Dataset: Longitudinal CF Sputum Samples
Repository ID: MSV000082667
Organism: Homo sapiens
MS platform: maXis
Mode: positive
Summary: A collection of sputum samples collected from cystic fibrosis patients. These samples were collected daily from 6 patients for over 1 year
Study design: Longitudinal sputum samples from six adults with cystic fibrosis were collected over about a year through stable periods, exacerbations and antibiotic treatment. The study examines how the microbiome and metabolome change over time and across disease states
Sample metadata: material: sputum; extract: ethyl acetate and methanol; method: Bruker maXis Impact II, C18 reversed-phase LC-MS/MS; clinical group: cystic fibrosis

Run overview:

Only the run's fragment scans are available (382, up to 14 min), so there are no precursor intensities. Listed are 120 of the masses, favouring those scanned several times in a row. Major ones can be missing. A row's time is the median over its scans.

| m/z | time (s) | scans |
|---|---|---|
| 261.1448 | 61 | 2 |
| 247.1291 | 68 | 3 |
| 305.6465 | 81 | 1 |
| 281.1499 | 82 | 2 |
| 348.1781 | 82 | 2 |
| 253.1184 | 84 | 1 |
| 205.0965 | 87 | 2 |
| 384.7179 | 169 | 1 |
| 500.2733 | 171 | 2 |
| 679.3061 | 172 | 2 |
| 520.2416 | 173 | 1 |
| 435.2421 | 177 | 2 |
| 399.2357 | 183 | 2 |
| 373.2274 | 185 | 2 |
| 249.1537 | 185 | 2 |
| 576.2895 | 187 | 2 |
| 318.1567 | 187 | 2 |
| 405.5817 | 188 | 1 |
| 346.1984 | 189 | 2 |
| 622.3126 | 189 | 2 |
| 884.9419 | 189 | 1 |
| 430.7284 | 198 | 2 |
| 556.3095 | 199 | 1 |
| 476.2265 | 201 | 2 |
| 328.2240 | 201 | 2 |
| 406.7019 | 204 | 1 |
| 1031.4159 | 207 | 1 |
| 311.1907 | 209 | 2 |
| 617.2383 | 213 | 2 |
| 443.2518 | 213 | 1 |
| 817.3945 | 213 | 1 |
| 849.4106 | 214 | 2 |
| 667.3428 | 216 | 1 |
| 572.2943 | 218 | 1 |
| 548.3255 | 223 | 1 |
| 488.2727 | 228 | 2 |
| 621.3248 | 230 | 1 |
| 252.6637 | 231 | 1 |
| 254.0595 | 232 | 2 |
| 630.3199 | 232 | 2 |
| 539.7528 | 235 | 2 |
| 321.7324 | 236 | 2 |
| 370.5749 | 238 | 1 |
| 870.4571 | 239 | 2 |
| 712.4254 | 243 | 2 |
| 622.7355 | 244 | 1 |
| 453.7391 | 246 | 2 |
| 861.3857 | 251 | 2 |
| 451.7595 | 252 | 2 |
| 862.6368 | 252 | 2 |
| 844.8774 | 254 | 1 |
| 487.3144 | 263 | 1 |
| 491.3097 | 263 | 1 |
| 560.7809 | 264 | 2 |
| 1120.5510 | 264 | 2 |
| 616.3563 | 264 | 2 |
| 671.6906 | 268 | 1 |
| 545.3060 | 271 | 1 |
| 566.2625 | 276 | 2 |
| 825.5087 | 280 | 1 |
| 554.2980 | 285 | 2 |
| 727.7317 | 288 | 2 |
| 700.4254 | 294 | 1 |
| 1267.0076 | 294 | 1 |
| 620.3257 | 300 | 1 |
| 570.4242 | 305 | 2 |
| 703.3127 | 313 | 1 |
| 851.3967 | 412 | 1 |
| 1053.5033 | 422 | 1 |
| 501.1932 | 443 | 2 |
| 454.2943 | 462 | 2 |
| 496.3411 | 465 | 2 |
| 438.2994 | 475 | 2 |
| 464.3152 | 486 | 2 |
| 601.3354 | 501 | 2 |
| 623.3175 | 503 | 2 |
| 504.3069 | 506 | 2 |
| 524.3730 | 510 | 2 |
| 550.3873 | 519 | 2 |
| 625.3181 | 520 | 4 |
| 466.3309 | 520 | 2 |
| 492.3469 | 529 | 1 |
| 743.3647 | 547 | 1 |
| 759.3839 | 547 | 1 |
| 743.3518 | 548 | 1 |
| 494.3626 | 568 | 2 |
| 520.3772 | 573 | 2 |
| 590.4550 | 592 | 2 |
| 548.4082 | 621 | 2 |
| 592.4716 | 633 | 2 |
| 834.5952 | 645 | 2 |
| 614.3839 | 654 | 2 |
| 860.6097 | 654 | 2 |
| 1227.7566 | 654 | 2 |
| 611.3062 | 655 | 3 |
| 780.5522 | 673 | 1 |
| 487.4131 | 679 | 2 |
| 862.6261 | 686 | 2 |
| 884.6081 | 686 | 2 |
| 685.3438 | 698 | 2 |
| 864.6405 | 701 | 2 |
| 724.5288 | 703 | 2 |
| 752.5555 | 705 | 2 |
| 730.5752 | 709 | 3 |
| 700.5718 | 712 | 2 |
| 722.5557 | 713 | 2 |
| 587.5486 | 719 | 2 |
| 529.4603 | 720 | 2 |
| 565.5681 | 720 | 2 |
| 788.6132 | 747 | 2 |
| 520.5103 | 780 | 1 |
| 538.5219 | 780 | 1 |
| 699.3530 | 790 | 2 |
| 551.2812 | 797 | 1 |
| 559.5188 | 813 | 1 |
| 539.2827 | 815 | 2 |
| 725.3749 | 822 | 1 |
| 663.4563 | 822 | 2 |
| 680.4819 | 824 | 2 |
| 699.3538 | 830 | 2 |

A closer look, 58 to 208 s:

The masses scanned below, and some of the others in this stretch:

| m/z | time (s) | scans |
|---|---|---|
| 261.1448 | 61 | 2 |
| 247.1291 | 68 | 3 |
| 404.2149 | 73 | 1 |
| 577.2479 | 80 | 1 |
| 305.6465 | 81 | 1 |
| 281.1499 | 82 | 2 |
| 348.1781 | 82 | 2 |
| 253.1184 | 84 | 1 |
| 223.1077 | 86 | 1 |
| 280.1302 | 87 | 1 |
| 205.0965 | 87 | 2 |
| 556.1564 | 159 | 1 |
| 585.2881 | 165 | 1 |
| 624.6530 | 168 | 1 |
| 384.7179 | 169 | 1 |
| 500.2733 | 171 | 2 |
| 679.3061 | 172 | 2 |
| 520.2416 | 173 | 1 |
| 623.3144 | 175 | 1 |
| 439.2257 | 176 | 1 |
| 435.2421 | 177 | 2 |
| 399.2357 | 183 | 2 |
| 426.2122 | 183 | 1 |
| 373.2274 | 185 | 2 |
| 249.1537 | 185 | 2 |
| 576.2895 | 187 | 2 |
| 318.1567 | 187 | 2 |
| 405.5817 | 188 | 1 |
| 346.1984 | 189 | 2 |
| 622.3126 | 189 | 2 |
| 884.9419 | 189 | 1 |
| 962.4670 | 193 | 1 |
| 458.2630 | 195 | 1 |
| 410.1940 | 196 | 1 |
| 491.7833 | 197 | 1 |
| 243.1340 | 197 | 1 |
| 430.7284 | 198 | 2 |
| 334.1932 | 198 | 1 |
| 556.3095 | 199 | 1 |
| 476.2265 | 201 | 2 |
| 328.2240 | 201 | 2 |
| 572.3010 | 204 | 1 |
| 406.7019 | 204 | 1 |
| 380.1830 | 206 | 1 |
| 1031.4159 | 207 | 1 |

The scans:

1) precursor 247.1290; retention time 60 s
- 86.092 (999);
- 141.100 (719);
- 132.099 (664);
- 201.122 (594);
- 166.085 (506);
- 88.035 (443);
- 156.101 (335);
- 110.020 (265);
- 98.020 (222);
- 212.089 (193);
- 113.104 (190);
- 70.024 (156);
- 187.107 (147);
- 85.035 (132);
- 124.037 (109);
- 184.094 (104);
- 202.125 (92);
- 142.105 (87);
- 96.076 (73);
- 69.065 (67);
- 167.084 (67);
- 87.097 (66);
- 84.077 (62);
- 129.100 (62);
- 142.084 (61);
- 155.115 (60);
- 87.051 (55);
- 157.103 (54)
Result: Neutral losses: C2H4O2 to 187.107. Ion formula C10H19N2O5+; adduct and structure open. A better scan would help confirm this.

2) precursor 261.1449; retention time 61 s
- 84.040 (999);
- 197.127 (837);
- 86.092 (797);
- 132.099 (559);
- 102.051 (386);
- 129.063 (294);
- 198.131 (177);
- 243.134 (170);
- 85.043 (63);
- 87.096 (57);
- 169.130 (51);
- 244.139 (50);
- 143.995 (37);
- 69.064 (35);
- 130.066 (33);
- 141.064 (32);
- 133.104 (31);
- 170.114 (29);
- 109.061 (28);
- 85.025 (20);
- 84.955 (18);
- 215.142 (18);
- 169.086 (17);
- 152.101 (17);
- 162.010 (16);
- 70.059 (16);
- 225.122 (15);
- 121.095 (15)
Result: Neutral losses: H2O to 243.134, CH2O2 + H2O to 197.127. Ion formula probably C11H21N2O5+. A better scan would help confirm this.

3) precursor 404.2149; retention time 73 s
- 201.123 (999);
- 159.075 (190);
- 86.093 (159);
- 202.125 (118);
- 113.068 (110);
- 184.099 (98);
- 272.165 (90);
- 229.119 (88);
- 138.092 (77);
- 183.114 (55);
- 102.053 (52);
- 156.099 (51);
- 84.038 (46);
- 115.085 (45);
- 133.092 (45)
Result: Ion C16H30N5O7+, likely [M+H]+ of C16H29N5O7; structure open. A better scan would help confirm this.
Ranked candidates for C16H29N5O7 [M+H]+: 10% CCC(C)C(NC(=O)C(N)CC(=O)O)C(=O)NC(CCCNC(N)=O)C(=O)O (in silico); 3% CC(C)CC(NC(=O)C(N)CC(=O)O)C(=O)NC(CCCNC(N)=O)C(=O)O (in silico); 87% not listed

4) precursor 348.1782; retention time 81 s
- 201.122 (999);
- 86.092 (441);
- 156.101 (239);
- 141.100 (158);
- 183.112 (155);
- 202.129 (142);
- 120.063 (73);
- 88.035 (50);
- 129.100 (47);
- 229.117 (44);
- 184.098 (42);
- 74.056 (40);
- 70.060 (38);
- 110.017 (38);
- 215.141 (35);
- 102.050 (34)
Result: Ion formula probably C14H26N3O7+. This ion alone may not settle the call.

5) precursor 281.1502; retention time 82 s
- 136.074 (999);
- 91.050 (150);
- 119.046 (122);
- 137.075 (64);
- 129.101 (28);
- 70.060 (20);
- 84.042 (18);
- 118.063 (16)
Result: Ion C14H21N2O4+, likely [M+H]+ of C14H20N2O4; structure open. Class: Carboxylic acids and derivatives. A better scan would help confirm this.
Ranked candidates for C14H20N2O4 [M+H]+: 22% Tyrosyl-Valine, CC(C)C(NC(=O)C(N)Cc1ccc(O)cc1)C(=O)O; 78% not listed

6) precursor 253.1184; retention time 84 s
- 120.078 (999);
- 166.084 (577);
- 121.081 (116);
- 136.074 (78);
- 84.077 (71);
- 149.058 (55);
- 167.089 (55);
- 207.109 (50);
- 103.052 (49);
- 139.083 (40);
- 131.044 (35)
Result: Tentatively Ser-phe, NC(CO)C(=O)NC(Cc1ccccc1)C(=O)O or a related isomer (C12H16N2O4, [M+H]+). Class: Carboxylic acids and derivatives.

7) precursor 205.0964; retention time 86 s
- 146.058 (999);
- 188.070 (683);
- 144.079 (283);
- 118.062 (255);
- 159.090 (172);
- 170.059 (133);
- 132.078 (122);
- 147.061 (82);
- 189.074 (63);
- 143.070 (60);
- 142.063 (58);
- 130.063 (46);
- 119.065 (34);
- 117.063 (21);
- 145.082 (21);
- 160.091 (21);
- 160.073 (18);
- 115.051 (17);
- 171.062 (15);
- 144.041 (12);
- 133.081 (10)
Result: Neutral losses: NH3 to 188.070, H2O + NH3 to 170.059, CH2O2 to 159.090. No confident formula. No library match.

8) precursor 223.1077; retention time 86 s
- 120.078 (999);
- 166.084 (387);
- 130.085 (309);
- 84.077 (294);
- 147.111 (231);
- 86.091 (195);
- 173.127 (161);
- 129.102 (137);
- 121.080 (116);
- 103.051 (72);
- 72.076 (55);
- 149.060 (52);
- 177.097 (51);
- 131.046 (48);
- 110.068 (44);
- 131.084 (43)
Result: Ion formula C11H15N2O3+; adduct and structure open. A better scan would help confirm this.

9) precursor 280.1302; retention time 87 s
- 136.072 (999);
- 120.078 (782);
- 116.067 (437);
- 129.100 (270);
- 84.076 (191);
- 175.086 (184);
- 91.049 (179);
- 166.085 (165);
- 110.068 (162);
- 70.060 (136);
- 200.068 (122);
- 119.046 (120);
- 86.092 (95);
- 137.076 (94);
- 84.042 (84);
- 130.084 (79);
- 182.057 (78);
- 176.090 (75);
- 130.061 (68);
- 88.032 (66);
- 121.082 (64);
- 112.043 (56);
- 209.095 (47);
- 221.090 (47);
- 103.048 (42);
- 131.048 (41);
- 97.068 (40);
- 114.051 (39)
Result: Likely asparaginyl-phenylalanine, NC(=O)CC(N)C(=O)NC(Cc1ccccc1)C(=O)O or a close isomer (C13H17N3O4, [M+H]+). Class: Carboxylic acids and derivatives. A better scan would help confirm this.

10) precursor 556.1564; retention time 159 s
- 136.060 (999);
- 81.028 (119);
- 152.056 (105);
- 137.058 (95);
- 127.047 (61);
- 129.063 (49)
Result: Ion formula probably C20H27N7O10P+.

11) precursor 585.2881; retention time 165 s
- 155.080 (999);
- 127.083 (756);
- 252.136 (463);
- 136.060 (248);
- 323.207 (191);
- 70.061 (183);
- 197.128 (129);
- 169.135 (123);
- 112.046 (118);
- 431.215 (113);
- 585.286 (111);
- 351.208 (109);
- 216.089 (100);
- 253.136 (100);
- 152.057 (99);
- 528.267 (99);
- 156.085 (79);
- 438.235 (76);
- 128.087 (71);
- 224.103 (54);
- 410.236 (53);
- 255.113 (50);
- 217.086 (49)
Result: Ion C25H41N6O10+, likely [M+H]+ of C25H40N6O10; structure open.
Ranked candidates for C25H40N6O10 [M+H]+: 18% CC(C)C(NC(=O)C1CCCN1C(=O)C1CCCN1C(=O)CN)C(=O)NC(CO)C(=O)NC(CCC(=O)O)C(=O)O (in silico); 82% not listed

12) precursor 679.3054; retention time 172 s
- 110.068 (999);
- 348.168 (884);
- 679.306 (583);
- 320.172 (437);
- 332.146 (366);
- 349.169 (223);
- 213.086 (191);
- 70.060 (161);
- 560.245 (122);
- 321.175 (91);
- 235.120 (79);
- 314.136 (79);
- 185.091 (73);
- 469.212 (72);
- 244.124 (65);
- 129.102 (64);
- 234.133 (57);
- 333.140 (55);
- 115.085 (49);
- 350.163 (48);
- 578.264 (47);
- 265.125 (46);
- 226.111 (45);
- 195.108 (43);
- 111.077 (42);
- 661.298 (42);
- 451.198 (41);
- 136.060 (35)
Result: Ion formula probably C29H43N8O11+.
Ranked candidates for C29H42N8O11 [M+H]+: 11% CC(C)C(NC(=O)C1CCC(=O)N1)C(=O)NC(Cc1cnc[nH]1)C(=O)N1CCCC1C(=O)NC(CC(=O)O)C(=O)NC(C(=O)O)C(C)O (in silico); 89% not listed

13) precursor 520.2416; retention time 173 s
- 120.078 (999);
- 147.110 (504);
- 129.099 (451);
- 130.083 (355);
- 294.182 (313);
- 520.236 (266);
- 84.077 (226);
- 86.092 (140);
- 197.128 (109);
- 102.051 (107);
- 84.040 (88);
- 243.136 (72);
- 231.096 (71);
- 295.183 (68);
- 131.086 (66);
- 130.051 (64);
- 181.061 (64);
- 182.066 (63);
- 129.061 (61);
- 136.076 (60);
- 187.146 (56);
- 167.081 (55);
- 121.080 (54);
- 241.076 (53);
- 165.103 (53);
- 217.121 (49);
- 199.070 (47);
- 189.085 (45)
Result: Low-mass fragments fit 165.103 C9H13N2O+, 136.076 C8H10NO+. No confident formula. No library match.

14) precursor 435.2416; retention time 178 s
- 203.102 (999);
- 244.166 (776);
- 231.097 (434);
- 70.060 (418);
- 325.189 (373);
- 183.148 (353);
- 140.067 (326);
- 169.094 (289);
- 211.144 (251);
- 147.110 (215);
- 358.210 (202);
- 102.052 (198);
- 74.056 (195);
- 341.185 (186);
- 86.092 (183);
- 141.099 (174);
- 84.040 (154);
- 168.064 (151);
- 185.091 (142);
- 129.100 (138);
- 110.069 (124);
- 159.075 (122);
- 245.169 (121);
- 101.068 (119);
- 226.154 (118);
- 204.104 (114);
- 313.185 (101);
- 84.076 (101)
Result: Probably not a sample metabolite as such: magnesium adduct ion, MgC15H38N3O8Na+.

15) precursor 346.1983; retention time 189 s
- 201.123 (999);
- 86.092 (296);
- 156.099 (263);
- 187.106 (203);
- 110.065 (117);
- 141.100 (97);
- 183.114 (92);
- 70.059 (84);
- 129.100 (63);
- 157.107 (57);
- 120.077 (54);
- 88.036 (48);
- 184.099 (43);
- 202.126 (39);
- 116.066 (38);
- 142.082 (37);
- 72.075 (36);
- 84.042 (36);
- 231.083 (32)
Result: Ion C15H28N3O6+, likely [M+H]+ of C15H27N3O6; structure open.
Ranked candidates for C15H27N3O6 [M+H]+: 15% Asp-Ile-Val, CCC(C)C(NC(=O)C(N)CC(=O)O)C(=O)NC(C(=O)O)C(C)C; 12% Asp-Leu-Val, CC(C)CC(NC(=O)C(N)CC(=O)O)C(=O)NC(C(=O)O)C(C)C; 73% not listed

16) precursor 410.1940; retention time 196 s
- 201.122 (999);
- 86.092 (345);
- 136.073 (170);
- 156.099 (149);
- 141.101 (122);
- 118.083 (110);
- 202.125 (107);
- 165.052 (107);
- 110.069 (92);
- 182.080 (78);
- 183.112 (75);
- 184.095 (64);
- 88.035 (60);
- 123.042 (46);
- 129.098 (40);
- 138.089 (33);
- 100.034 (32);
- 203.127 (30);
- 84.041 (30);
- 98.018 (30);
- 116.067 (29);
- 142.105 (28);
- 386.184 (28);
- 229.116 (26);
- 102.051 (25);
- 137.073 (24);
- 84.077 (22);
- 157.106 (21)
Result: Ion C19H28N3O7+, likely [M+H]+ of C19H27N3O7; structure open. A better scan would help confirm this.
Ranked candidates for C19H27N3O7 [M+H]+: 14% Leu-Asp-Tyr, CC(C)CC(N)C(=O)NC(CC(=O)O)C(=O)NC(Cc1ccc(O)cc1)C(=O)O; 13% Asp-Leu-Tyr, CC(C)CC(NC(=O)C(N)CC(=O)O)C(=O)NC(Cc1ccc(O)cc1)C(=O)O; 5% Asp-Ile-Tyr, CCC(C)C(NC(=O)C(N)CC(=O)O)C(=O)NC(Cc1ccc(O)cc1)C(=O)O; 3% Val-Glu-Tyr, CC(C)C(N)C(=O)NC(CCC(=O)O)C(=O)NC(Cc1ccc(O)cc1)C(=O)O; 65% not listed

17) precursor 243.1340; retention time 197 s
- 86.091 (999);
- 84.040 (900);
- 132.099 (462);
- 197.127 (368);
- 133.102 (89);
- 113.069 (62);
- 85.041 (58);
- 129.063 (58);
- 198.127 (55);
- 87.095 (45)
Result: Neutral losses: CH2O2 to 197.127. Ion formula probably C11H19N2O4+. A better scan would help confirm this. Some main peaks are unassigned, so the spectrum may be mixed.

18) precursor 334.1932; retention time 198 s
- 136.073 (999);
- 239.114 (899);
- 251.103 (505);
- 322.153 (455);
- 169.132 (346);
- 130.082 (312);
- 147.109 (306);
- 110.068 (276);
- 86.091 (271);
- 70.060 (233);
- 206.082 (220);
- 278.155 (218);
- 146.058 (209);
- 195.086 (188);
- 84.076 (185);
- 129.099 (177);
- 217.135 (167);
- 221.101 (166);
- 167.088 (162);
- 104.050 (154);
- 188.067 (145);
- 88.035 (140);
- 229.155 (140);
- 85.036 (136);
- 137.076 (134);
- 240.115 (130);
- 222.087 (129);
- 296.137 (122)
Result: Low-mass fragments fit 104.050 C7H6N+. No confident formula. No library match.

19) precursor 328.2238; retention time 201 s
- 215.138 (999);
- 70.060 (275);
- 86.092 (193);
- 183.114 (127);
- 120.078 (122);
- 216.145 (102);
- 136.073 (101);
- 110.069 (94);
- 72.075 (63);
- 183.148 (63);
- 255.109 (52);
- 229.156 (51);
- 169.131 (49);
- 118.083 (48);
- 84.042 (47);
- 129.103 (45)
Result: Tentatively Ile-Pro-Val, CCC(C)C(N)C(=O)N1CCCC1C(=O)NC(C(=O)O)C(C)C or a related isomer (C16H29N3O4, [M+H]+).
Ranked candidates for C16H29N3O4 [M+H]+: 27% Ile-Pro-Val, CCC(C)C(N)C(=O)N1CCCC1C(=O)NC(C(=O)O)C(C)C; 13% Leu-Pro-Val, CC(C)CC(N)C(=O)N1CCCC1C(=O)NC(C(=O)O)C(C)C; 60% not listed

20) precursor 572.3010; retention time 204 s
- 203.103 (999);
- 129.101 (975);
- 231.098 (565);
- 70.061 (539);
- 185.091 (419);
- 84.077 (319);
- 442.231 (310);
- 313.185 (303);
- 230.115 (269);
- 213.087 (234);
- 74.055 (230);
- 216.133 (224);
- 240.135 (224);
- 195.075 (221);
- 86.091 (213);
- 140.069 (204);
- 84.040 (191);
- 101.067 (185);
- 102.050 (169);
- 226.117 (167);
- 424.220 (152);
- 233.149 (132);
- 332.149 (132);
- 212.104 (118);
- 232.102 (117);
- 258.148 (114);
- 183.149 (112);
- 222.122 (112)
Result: No confident formula. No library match.

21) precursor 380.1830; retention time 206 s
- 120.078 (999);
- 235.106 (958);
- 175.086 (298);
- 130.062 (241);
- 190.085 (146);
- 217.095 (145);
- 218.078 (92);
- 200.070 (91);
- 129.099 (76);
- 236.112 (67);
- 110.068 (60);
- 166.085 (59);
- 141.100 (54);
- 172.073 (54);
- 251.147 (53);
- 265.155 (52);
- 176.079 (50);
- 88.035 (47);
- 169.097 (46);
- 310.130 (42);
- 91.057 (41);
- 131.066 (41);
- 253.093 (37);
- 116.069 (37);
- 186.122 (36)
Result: Tentatively Asp-Phe-Val, CC(C)C(NC(=O)C(Cc1ccccc1)NC(=O)C(N)CC(=O)O)C(=O)O or a related isomer (C18H25N3O6, [M+H]+). Class: Polypeptides.

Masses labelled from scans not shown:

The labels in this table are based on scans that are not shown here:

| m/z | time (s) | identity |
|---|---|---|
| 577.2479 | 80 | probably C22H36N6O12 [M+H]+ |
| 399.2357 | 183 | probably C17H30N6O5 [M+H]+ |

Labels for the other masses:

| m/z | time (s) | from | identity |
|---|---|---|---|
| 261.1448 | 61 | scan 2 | tentatively C11H21N2O5+ |
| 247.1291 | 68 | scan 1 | probably C10H19N2O5+ |
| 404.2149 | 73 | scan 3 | probably C16H29N5O7 [M+H]+ |
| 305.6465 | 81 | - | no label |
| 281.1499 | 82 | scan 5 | probably C14H20N2O4 [M+H]+ |
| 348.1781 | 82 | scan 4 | tentatively C14H26N3O7+ |
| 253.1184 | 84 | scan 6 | tentatively Ser-phe or an isomer, C12H16N2O4 [M+H]+ |
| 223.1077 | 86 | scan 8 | probably C11H15N2O3+ |
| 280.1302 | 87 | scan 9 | likely asparaginyl-phenylalanine or an isomer, C13H17N3O4 [M+H]+ |
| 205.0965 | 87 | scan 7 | no label |
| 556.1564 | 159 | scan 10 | tentatively C20H27N7O10P+ |
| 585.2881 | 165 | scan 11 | probably C25H40N6O10 [M+H]+ |
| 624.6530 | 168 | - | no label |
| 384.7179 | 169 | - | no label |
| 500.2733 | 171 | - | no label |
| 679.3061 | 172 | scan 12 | tentatively C29H43N8O11+ |
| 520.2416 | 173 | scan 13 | no label |
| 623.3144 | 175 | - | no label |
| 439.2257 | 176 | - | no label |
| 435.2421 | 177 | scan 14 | probably a magnesium adduct ion |
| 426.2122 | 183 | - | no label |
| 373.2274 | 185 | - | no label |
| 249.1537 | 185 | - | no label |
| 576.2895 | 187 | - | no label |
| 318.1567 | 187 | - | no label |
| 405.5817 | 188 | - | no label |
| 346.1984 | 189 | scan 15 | probably C15H27N3O6 [M+H]+ |
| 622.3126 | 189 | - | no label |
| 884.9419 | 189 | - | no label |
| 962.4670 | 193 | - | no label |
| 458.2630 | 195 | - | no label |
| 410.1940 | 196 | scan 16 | probably C19H27N3O7 [M+H]+ |
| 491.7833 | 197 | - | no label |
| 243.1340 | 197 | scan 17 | tentatively C11H19N2O4+ (the spectrum may be mixed) |
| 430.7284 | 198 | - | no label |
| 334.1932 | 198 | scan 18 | no label |
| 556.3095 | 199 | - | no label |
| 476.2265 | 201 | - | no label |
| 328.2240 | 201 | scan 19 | tentatively Ile-Pro-Val or an isomer, C16H29N3O4 [M+H]+ |
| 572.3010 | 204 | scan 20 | no label |
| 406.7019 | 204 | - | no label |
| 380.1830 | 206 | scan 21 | tentatively Asp-Phe-Val or an isomer, C18H25N3O6 [M+H]+ |
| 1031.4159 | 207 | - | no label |